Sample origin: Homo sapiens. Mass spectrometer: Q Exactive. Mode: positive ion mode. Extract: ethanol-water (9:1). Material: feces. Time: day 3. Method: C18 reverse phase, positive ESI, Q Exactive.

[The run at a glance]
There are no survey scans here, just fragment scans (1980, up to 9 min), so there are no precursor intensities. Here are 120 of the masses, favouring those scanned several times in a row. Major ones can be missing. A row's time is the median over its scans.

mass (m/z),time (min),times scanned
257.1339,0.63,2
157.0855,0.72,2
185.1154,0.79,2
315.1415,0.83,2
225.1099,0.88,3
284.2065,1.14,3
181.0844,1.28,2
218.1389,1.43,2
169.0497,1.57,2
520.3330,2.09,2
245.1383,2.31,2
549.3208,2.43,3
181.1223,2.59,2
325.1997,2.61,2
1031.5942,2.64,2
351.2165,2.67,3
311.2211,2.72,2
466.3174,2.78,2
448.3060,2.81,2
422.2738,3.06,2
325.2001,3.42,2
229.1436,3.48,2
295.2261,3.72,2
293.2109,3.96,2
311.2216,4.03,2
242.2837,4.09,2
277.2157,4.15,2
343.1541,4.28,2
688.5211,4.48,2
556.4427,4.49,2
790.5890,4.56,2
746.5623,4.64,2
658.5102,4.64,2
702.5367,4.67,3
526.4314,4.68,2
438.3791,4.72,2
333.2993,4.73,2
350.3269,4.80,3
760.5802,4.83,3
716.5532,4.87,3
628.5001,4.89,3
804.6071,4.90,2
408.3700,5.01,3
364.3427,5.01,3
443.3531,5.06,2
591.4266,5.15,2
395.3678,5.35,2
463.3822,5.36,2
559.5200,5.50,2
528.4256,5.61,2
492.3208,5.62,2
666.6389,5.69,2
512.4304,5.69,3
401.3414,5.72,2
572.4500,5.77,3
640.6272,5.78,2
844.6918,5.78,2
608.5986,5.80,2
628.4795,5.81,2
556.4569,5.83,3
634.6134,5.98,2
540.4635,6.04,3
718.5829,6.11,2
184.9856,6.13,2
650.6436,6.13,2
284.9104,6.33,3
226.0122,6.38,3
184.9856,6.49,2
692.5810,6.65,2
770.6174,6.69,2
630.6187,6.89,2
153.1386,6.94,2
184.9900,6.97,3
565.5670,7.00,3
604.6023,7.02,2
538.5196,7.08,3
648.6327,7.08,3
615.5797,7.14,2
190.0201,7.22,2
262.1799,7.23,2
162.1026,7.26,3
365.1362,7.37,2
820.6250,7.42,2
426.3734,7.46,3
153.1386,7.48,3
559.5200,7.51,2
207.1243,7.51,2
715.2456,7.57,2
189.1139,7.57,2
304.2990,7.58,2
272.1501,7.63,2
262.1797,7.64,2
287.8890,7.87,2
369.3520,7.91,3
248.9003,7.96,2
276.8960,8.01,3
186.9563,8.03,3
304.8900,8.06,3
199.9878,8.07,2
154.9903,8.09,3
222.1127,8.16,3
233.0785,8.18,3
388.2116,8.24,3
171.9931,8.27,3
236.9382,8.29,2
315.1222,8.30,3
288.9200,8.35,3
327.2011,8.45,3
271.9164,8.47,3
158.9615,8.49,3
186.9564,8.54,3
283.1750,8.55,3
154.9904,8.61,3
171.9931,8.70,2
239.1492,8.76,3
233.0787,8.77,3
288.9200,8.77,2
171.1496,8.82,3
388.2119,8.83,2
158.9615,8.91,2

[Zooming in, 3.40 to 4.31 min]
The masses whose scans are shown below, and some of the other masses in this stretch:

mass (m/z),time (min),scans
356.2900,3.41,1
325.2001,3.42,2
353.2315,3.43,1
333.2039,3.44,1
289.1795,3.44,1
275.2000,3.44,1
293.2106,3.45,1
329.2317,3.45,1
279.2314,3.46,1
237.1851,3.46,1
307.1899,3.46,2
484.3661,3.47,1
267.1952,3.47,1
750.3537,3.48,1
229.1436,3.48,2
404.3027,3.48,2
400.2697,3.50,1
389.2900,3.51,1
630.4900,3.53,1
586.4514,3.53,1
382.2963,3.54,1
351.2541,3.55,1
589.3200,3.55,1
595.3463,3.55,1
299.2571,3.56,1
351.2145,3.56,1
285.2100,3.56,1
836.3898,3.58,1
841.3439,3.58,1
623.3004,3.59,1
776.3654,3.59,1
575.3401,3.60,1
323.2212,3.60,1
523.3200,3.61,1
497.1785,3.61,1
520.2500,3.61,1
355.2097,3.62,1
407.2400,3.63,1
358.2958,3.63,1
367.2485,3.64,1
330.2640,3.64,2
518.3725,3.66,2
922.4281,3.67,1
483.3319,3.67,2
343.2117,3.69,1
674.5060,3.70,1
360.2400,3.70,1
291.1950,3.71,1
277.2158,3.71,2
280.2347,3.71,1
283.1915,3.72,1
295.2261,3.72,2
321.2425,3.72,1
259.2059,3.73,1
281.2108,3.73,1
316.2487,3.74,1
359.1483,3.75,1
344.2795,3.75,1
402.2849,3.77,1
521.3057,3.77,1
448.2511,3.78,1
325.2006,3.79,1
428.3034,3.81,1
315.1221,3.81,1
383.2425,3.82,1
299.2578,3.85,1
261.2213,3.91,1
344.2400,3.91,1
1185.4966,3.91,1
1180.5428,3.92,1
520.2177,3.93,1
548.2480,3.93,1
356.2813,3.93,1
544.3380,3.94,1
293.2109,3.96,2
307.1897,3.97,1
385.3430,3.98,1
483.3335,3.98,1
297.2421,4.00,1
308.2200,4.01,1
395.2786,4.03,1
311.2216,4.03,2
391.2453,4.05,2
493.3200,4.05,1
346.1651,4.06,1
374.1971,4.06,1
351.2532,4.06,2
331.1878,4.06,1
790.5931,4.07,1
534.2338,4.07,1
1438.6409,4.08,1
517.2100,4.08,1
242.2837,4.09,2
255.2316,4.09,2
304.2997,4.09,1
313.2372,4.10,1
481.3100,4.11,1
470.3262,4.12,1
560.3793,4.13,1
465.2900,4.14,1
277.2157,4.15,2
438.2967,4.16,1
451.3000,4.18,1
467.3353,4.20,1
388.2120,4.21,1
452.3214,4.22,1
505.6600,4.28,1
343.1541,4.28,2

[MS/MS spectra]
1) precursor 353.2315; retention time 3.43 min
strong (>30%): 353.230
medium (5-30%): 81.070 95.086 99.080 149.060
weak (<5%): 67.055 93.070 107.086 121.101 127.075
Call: Tentative composition C18H34NaO5+. (p = 0.79).
Peak assignments:
  353.230: C18H34NaO5+ (precursor)
  149.060: C9H9O2+
  127.075: C7H11O2+
  121.101: C9H13+
  107.086: C8H11+
  99.080: C6H11O+
  95.086: C7H11+
  93.070: C7H9+
  81.070: C6H9+
  67.055: C5H7+

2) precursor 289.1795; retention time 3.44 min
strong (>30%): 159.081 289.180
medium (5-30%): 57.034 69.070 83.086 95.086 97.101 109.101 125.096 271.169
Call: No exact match. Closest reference: FA 18:3;O2 ([M+H-H2O]+ 293.2111), shifted by -4.0313 (-H4). Ion formula C18H25O3+. The formula is firmer than the structure.
Peak assignments:
  289.180: C18H25O3+ (precursor)
  271.169: C18H23O2+ (loss of H2O)
  159.081: C11H11O+
  125.096: C8H13O+
  109.101: C8H13+
  97.101: C7H13+
  95.086: C7H11+
  83.086: C6H11+
  69.070: C5H9+
  57.034: C3H5O+

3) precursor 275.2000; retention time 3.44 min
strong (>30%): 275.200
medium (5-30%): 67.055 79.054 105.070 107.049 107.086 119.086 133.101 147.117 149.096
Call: The ion is C18H27O2+. (p = 1.00). Class: Fatty Acyls. Possibly formed in the source.
Peak assignments:
  275.200: C18H27O2+ (precursor)
  149.096: C10H13O+
  147.117: C11H15+
  133.101: C10H13+
  119.086: C9H11+
  107.086: C8H11+
  107.049: C7H7O+
  105.070: C8H9+
  79.054: C6H7+
  67.055: C5H7+

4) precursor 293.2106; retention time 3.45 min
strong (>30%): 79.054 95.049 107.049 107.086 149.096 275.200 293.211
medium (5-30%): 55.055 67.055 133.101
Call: The ion is C18H29O3+. (p = 1.00). Class: Fatty Acyls.
Peak assignments:
  293.211: C18H29O3+ (precursor)
  275.200: C18H27O2+ (loss of H2O)
  149.096: C10H13O+
  133.101: C10H13+
  107.086: C8H11+
  107.049: C7H7O+
  95.049: C6H7O+
  79.054: C6H7+
  67.055: C5H7+
  55.055: C4H7+

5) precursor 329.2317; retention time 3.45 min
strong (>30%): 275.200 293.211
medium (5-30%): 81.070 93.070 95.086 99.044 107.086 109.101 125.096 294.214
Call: The ion is C18H33O5+. (p = 1.00). Class: Fatty Acyls.
Peak assignments:
  293.211: C18H29O3+ (loss of 2 H2O)
  275.200: C18H27O2+ (loss of 3 H2O)
  125.096: C8H13O+
  109.101: C8H13+
  107.086: C8H11+
  99.044: C5H7O2+
  95.086: C7H11+
  93.070: C7H9+
  81.070: C6H9+

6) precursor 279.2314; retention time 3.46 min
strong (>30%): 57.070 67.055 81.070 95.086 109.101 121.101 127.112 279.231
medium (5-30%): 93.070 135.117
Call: The ion is C18H31O2+. (p = 1.00).
Peak assignments:
  279.231: C18H31O2+ (precursor)
  135.117: C10H15+
  127.112: C8H15O+
  121.101: C9H13+
  109.101: C8H13+
  95.086: C7H11+
  93.070: C7H9+
  81.070: C6H9+
  67.055: C5H7+
  57.070: C4H9+

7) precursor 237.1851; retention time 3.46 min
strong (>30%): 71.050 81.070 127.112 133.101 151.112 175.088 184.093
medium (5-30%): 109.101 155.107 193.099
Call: The ion is C15H25O2+. (p = 1.00).
Peak assignments:
  155.107: C9H15O2+ (loss of C6H10)
  151.112: C10H15O+ (loss of C5H10O)
  133.101: C10H13+
  127.112: C8H15O+
  109.101: C8H13+
  81.070: C6H9+
  71.050: C4H7O+

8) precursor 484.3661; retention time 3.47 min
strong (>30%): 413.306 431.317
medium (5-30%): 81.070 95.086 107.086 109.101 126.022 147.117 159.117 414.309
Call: Level 3: related to the [M+NH4]+ ion of trihydroxycholestanoic acid, CC(CCCC(C)C1CCC2C3C(O)CC4CC(O)CCC4(C)C3CC(O)C12C)C(=O)O, with +O (+15.9949 Da). That gives C27H46O6 ([M+NH4]+). The scaffold is a hypothesis.
Peak assignments:
  431.317: C27H43O4+ (loss of 2 H2O + NH3)
  413.306: C27H41O3+
  159.117: C12H15+
  147.117: C11H15+
  109.101: C8H13+
  107.086: C8H11+
  95.086: C7H11+
  81.070: C6H9+

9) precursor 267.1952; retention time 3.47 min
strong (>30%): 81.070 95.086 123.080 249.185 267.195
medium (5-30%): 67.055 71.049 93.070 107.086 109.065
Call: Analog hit: FA 18:3;O2 | [M+H-H2O]+ | delta -26.0157 | -C2H2. That gives C16H27O3+. The link is tentative.
Peak assignments:
  267.195: C16H27O3+ (precursor)
  249.185: C16H25O2+ (loss of H2O)
  123.080: C8H11O+
  109.065: C7H9O+
  107.086: C8H11+
  95.086: C7H11+
  93.070: C7H9+
  81.070: C6H9+
  71.049: C4H7O+
  67.055: C5H7+

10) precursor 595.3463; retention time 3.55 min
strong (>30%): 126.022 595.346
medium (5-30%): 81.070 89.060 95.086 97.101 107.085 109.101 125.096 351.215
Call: Tentative composition C32H51O10+. This scan alone may not settle the call. (p = 0.67).
Peak assignments:
  595.346: C32H51O10+ (precursor)
  351.215: C20H31O5+
  125.096: C8H13O+
  109.101: C8H13+
  107.085: C8H11+
  97.101: C7H13+
  95.086: C7H11+
  89.060: C4H9O2+
  81.070: C6H9+

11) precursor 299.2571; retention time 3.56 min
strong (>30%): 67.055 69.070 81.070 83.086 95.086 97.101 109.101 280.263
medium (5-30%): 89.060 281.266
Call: The ion is C18H35O3+. (p = 1.00).
Peak assignments:
  109.101: C8H13+
  97.101: C7H13+
  95.086: C7H11+
  83.086: C6H11+
  81.070: C6H9+
  69.070: C5H9+
  67.055: C5H7+

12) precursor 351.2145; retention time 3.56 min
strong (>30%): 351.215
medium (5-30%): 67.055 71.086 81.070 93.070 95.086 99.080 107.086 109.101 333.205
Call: Tentative composition C18H32NaO5+. (p = 0.72).
Peak assignments:
  351.215: C18H32NaO5+ (precursor)
  333.205: C18H30NaO4+ (loss of H2O)
  109.101: C8H13+
  107.086: C8H11+
  99.080: C6H11O+
  95.086: C7H11+
  93.070: C7H9+
  81.070: C6H9+
  71.086: C5H11+
  67.055: C5H7+

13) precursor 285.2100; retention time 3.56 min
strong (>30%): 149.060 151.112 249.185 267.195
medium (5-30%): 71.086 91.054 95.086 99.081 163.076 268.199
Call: By mass alone: 95.086 C7H11+, 71.086 C5H11+.

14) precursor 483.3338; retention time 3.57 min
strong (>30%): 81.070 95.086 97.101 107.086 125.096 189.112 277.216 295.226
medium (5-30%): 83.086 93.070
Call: Tentative composition C27H47O7+. The call may need more than this one scan. (p = 0.54).
Peak assignments:
  295.226: C18H31O3+
  277.216: C18H29O2+
  189.112: C9H17O4+
  125.096: C8H13O+
  107.086: C8H11+
  97.101: C7H13+
  95.086: C7H11+
  93.070: C7H9+
  83.086: C6H11+
  81.070: C6H9+

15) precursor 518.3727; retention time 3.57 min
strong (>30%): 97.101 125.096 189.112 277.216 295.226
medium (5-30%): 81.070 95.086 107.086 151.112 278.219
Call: By mass alone: 107.086 C8H11+, 97.101 C7H13+, 95.086 C7H11+, 81.070 C6H9+.

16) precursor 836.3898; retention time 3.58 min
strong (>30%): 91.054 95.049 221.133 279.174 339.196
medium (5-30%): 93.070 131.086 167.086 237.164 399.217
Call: By mass alone: 131.086 C10H11+, 93.070 C7H9+, 91.054 C7H7+. Commonly read as 91.054 (benzyl or tropylium), though other structures fit.

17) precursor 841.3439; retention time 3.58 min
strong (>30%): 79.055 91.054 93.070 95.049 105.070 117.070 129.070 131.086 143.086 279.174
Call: By mass alone: 143.086 C11H11+, 131.086 C10H11+, 129.070 C10H9+, 117.070 C9H9+, 105.070 C8H9+, 93.070 C7H9+, 91.054 C7H7+, 79.055 C6H7+. Commonly read as 91.054 (benzyl or tropylium), though other structures fit.

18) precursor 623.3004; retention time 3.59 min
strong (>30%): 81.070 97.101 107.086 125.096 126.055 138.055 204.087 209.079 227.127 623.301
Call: By mass alone: 107.086 C8H11+, 97.101 C7H13+, 81.070 C6H9+.

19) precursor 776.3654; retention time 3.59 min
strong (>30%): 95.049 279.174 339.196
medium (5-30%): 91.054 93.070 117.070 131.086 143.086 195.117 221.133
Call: C36H58NO17+; most likely C36H54O17 as [M+NH4]+. No structure assigned. (p = 0.85).
Peak assignments:
  339.196: C22H27O3+
  279.174: C20H23O+
  221.133: C17H17+
  195.117: C15H15+
  143.086: C11H11+
  131.086: C10H11+
  117.070: C9H9+
  95.049: C6H7O+
  93.070: C7H9+
  91.054: C7H7+

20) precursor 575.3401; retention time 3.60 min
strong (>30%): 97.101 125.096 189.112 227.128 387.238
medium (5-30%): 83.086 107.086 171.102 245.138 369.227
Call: Tentative composition C29H51O11+.
Peak assignments:
  387.238: C20H35O7+
  369.227: C20H33O6+
  245.138: C12H21O5+
  227.128: C12H19O4+
  189.112: C9H17O4+
  171.102: C9H15O3+
  125.096: C8H13O+
  107.086: C8H11+
  97.101: C7H13+
  83.086: C6H11+

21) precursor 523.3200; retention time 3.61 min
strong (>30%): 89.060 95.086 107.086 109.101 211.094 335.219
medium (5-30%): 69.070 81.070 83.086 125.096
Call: By mass alone: 109.101 C8H13+, 107.086 C8H11+, 95.086 C7H11+, 89.060 C4H9O2+, 83.086 C6H11+, 81.070 C6H9+, 69.070 C5H9+. Commonly read as 89.060 (polyethylene glycol unit), though other structures fit.

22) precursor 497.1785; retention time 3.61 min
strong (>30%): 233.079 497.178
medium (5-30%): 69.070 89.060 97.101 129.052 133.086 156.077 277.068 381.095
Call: C25H30NaO9+; most likely C25H30O9 as [M+Na]+. No structure assigned. This scan alone may not settle the call. (p = 0.83).
Peak assignments:
  497.178: C25H30NaO9+ (precursor)
  381.095: C19H18NaO7+
  277.068: C12H14NaO6+
  233.079: C11H14NaO4+
  133.086: C6H13O3+
  129.052: C4H10NaO3+
  97.101: C7H13+
  89.060: C4H9O2+
  69.070: C5H9+

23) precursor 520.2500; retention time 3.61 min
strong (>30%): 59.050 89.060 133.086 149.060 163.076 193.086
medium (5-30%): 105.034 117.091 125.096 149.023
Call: Tentative composition C27H38NO9+. (p = 0.56).
Peak assignments:
  193.086: C11H13O3+
  163.076: C10H11O2+
  149.060: C9H9O2+
  149.023: C8H5O3+
  133.086: C6H13O3+
  125.096: C8H13O+
  117.091: C6H13O2+
  105.034: C7H5O+
  89.060: C4H9O2+
  59.050: C3H7O+

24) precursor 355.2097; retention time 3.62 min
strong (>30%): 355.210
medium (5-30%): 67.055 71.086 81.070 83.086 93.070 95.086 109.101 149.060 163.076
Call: Tentative composition C19H31O6+. This ion alone may not settle the call. (p = 0.70).
Peak assignments:
  355.210: C19H31O6+ (precursor)
  163.076: C10H11O2+
  149.060: C9H9O2+
  109.101: C8H13+
  95.086: C7H11+
  93.070: C7H9+
  83.086: C6H11+
  81.070: C6H9+
  71.086: C5H11+
  67.055: C5H7+

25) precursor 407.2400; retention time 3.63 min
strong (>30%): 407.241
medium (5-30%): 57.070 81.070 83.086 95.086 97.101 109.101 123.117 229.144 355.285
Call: Tentative composition C21H36NaO6+. (p = 0.64).
Peak assignments:
  407.241: C21H36NaO6+ (precursor)
  229.144: C12H21O4+
  123.117: C9H15+
  109.101: C8H13+
  97.101: C7H13+
  95.086: C7H11+
  83.086: C6H11+
  81.070: C6H9+
  57.070: C4H9+

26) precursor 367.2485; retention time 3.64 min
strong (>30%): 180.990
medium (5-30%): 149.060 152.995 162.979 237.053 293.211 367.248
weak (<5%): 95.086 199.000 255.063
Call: Tentative composition C21H35O5+. This scan alone may not settle the call. Some main peaks are unassigned, so the spectrum may be mixed.

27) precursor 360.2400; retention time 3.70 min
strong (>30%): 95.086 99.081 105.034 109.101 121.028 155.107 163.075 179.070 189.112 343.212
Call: Tentative composition C18H34NO6+. (p = 0.57).
Peak assignments:
  343.212: C18H31O6+ (loss of NH3)
  189.112: C9H17O4+
  179.070: C10H11O3+
  163.075: C10H11O2+
  155.107: C9H15O2+
  121.028: C7H5O2+
  109.101: C8H13+
  105.034: C7H5O+
  99.081: C6H11O+
  95.086: C7H11+

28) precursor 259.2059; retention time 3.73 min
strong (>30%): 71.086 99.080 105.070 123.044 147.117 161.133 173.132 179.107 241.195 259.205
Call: The ion is C18H27O+. (p = 1.00).
Peak assignments:
  259.205: C18H27O+ (precursor)
  241.195: C18H25+ (loss of H2O)
  173.132: C13H17+ (loss of C5H10O)
  161.133: C12H17+ (loss of C6H10O)
  147.117: C11H15+
  105.070: C8H9+
  99.080: C6H11O+
  71.086: C5H11+

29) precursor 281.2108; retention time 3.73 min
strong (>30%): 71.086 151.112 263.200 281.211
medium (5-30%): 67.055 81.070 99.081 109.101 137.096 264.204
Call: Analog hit: FA 18:1;O2 | [M+H-H2O]+ | delta -16.0313 | -CH4. Ion formula C17H29O3+. The link is tentative.
Peak assignments:
  281.211: C17H29O3+ (precursor)
  263.200: C17H27O2+ (loss of H2O)
  151.112: C10H15O+
  137.096: C9H13O+
  109.101: C8H13+
  99.081: C6H11O+
  81.070: C6H9+
  71.086: C5H11+
  67.055: C5H7+

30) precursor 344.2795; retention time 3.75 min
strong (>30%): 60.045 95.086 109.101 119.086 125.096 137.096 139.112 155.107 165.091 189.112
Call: The ion is C19H38NO4+. (p = 0.94).
Peak assignments:
  189.112: C9H17O4+
  165.091: C10H13O2+
  155.107: C9H15O2+
  139.112: C9H15O+
  137.096: C9H13O+
  125.096: C8H13O+
  119.086: C9H11+
  109.101: C8H13+
  95.086: C7H11+

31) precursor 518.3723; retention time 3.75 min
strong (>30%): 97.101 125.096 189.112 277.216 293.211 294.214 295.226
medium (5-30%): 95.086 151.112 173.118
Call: By mass alone: 97.101 C7H13+, 95.086 C7H11+.

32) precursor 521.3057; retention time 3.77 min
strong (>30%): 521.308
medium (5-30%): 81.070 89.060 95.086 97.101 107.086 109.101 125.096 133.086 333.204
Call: By mass alone: 109.101 C8H13+, 107.086 C8H11+, 97.101 C7H13+, 95.086 C7H11+, 89.060 C4H9O2+, 81.070 C6H9+. Commonly read as 89.060 (polyethylene glycol unit), though other structures fit.

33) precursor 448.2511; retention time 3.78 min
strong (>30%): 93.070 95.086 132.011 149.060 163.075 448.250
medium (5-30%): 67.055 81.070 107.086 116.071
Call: Formula candidates: C25H38NO4S+, score 0.66. Top candidate: [M+H]+ of C25H37NO4S. Under C25H38NO4S+: assigned ions: 163.075 C10H11O2+, 149.060 C9H9O2+, 132.011 C4H6NO2S+, 116.071 C5H10NO2+, 107.086 C8H11+, 95.086 C7H11+, 93.070 C7H9+, 81.070 C6H9+, 67.055 C5H7+.

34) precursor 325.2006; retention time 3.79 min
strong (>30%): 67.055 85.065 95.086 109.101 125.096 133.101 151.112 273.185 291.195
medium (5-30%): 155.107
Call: Tentative composition C18H29O5+. (p = 0.85).
Peak assignments:
  155.107: C9H15O2+
  151.112: C10H15O+
  133.101: C10H13+
  125.096: C8H13O+
  109.101: C8H13+
  95.086: C7H11+
  85.065: C5H9O+
  67.055: C5H7+

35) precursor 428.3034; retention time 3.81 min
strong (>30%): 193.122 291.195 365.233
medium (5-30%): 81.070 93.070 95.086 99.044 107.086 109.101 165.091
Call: Tentative composition C23H42NO6+. This scan alone may not settle the call. (p = 0.69).
Peak assignments:
  365.233: C21H33O5+
  193.122: C12H17O2+
  165.091: C10H13O2+
  109.101: C8H13+
  107.086: C8H11+
  99.044: C5H7O2+
  95.086: C7H11+
  93.070: C7H9+
  81.070: C6H9+

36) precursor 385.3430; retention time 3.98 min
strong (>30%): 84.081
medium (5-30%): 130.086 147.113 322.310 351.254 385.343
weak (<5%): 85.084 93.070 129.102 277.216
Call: C22H45N2O3+; most likely C22H44N2O3 as [M+H]+. No structure assigned. (p = 0.97).
Possible structures for C22H44N2O3 [M+H]+ (probability):
  2-amino-6-(hexadecanoylamino)hexanoic acid, CCCCCCCCCCCCCCCC(=O)NCCCCC(N)C(=O)O: 0.18
  Lys-C16:0, CCCCCCCCCCCCCCCC(=O)NC(CCCCN)C(=O)O: 0.12
  other: 0.70
Peak assignments:
  385.343: C22H45N2O3+ (precursor)
  322.310: C21H40NO+ (loss of CH5NO2)
  147.113: C6H15N2O2+
  130.086: C6H12NO2+
  84.081: C5H10N+

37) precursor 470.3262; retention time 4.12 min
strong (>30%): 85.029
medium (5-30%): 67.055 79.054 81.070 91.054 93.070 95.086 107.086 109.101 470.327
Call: The ion is C29H44NO4+. (p = 0.99). Class: Fatty Acyls.
Peak assignments:
  470.327: C29H44NO4+ (precursor)
  109.101: C8H13+
  107.086: C8H11+
  95.086: C7H11+
  93.070: C7H9+
  91.054: C7H7+
  85.029: C4H5O2+
  81.070: C6H9+
  79.054: C6H7+
  67.055: C5H7+

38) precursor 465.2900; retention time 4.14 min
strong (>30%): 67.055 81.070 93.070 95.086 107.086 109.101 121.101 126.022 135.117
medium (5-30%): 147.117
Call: By mass alone: 147.117 C11H15+, 135.117 C10H15+, 121.101 C9H13+, 109.101 C8H13+, 107.086 C8H11+, 95.086 C7H11+, 93.070 C7H9+, 81.070 C6H9+, 67.055 C5H7+. Formula candidates: C32H37N2O+, score 0.12.

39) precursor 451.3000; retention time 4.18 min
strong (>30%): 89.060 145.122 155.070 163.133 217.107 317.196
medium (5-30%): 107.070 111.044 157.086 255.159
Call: By mass alone: 163.133 C8H19O3+, 107.070 C4H11O3+, 89.060 C4H9O2+. Commonly read as 89.060 (polyethylene glycol unit), though other structures fit. Formula candidates: C21H43N2O8+, score 0.10.

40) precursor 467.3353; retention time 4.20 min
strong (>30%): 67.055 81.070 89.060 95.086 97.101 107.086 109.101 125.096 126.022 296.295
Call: The ion is C27H47O6+. (p = 0.97).
Peak assignments:
  125.096: C8H13O+
  109.101: C8H13+
  107.086: C8H11+
  97.101: C7H13+
  95.086: C7H11+
  81.070: C6H9+
  67.055: C5H7+

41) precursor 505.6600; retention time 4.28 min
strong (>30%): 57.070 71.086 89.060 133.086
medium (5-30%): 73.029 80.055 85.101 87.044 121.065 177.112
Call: By mass alone: 89.060 C4H9O2+, 87.044 C4H7O2+, 85.101 C6H13+, 73.029 C3H5O2+, 71.086 C5H11+, 57.070 C4H9+. Commonly read as 89.060 (polyethylene glycol unit), though other structures fit.

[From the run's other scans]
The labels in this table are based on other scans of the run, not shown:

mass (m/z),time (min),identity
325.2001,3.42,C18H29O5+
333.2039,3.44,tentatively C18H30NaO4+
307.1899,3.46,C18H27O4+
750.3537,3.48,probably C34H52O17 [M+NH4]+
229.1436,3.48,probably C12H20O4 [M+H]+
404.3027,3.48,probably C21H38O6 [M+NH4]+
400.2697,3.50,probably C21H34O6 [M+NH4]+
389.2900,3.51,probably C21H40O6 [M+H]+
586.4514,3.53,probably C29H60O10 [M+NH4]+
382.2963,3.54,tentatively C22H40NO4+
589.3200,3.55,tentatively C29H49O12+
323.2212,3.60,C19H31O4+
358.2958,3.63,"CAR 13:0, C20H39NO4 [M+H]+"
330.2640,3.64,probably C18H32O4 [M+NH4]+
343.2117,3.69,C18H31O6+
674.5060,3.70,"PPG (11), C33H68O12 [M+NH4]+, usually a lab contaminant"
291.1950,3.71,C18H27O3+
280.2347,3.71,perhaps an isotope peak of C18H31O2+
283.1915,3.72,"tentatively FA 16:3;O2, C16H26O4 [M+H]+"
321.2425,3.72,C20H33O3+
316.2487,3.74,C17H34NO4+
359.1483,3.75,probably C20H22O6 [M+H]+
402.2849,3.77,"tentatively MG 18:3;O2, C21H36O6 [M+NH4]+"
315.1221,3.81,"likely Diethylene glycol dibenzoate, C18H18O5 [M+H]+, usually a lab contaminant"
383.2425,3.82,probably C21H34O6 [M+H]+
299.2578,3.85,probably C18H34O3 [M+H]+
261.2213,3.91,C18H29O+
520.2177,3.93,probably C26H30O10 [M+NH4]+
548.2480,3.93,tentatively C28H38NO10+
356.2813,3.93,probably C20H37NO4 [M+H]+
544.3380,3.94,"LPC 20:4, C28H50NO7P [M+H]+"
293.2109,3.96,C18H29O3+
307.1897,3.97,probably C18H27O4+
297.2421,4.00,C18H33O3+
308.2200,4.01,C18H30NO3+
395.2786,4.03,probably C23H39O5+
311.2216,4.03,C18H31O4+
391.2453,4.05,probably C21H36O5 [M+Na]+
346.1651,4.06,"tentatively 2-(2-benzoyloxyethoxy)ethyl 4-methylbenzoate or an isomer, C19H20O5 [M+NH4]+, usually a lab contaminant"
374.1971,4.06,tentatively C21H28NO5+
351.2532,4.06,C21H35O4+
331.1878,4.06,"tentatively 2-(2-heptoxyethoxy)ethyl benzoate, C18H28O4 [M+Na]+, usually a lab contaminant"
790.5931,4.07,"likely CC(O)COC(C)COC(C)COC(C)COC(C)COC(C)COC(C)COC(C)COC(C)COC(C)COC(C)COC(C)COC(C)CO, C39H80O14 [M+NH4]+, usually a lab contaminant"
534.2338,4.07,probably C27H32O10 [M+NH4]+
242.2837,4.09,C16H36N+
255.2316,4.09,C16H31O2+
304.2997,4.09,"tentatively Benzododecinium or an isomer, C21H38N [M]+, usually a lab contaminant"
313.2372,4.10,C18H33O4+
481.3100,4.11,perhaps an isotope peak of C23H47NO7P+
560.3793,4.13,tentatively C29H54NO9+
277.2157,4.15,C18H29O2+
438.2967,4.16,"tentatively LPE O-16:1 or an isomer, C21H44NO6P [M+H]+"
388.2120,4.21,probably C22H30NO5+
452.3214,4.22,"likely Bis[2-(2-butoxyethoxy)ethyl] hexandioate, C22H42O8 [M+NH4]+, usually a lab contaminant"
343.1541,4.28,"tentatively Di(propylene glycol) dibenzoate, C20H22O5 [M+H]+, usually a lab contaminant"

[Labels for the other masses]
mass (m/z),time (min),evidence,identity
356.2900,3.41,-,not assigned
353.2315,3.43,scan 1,tentatively C18H34NaO5+
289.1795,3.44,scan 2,C18H25O3+
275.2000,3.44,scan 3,C18H27O2+
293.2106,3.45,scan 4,C18H29O3+
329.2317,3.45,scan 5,C18H33O5+
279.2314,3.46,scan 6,C18H31O2+
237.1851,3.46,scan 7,C15H25O2+
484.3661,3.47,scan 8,probably C27H46O6 [M+NH4]+
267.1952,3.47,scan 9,C16H27O3+
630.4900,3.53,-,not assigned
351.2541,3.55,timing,probably [M+H-2H2O]+ of the molecule that gives 404.3027 (C21H38O6)
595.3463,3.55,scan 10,tentatively C32H51O10+
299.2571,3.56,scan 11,C18H35O3+
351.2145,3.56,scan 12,tentatively C18H32NaO5+
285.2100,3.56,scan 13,not assigned
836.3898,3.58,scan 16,not assigned
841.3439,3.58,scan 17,not assigned
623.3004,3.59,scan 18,not assigned
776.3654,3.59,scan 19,probably C36H54O17 [M+NH4]+
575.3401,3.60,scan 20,tentatively C29H51O11+
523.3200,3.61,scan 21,not assigned
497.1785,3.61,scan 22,probably C25H30O9 [M+Na]+
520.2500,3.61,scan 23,tentatively C27H38NO9+
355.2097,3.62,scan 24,tentatively C19H31O6+
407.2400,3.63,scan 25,tentatively C21H36NaO6+
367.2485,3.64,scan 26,tentatively C21H35O5+ (the spectrum may be mixed)
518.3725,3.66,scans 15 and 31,not assigned
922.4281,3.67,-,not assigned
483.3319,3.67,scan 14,tentatively C27H47O7+
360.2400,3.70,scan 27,tentatively C18H34NO6+
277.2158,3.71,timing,probably [M+H-2H2O]+ of the molecule that gives 330.2640 (C18H32O4)
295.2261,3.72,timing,probably [M+H-H2O]+ of the molecule that gives 330.2640 (C18H32O4)
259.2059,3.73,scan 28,C18H27O+
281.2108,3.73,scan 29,C17H29O3+
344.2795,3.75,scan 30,C19H38NO4+
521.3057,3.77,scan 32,not assigned
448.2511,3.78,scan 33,not assigned
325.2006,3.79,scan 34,tentatively C18H29O5+
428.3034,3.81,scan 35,tentatively C23H42NO6+
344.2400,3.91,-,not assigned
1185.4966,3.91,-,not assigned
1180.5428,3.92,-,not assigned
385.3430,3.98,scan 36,probably C22H44N2O3 [M+H]+
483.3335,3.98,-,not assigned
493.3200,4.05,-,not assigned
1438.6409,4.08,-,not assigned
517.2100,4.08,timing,probably [M+H]+ of the molecule that gives 534.2338 (C27H32O10)
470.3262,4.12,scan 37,C29H44NO4+
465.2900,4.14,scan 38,not assigned
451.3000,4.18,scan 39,not assigned
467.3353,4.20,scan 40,C27H47O6+
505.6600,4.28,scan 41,not assigned

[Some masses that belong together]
- At 3.48 min, 2 masses probably come from one molecule, C21H38O6: 404.3027 [M+NH4]+ and 351.2541 [M+H-2H2O]+.
- At 3.64 min, 3 masses probably come from one molecule, C18H32O4: 330.2640 [M+NH4]+, 295.2261 [M+H-H2O]+ and 277.2158 [M+H-2H2O]+.
- At 4.07 min, 2 masses probably come from one molecule, C27H32O10: 534.2338 [M+NH4]+ and 517.2100 [M+H]+.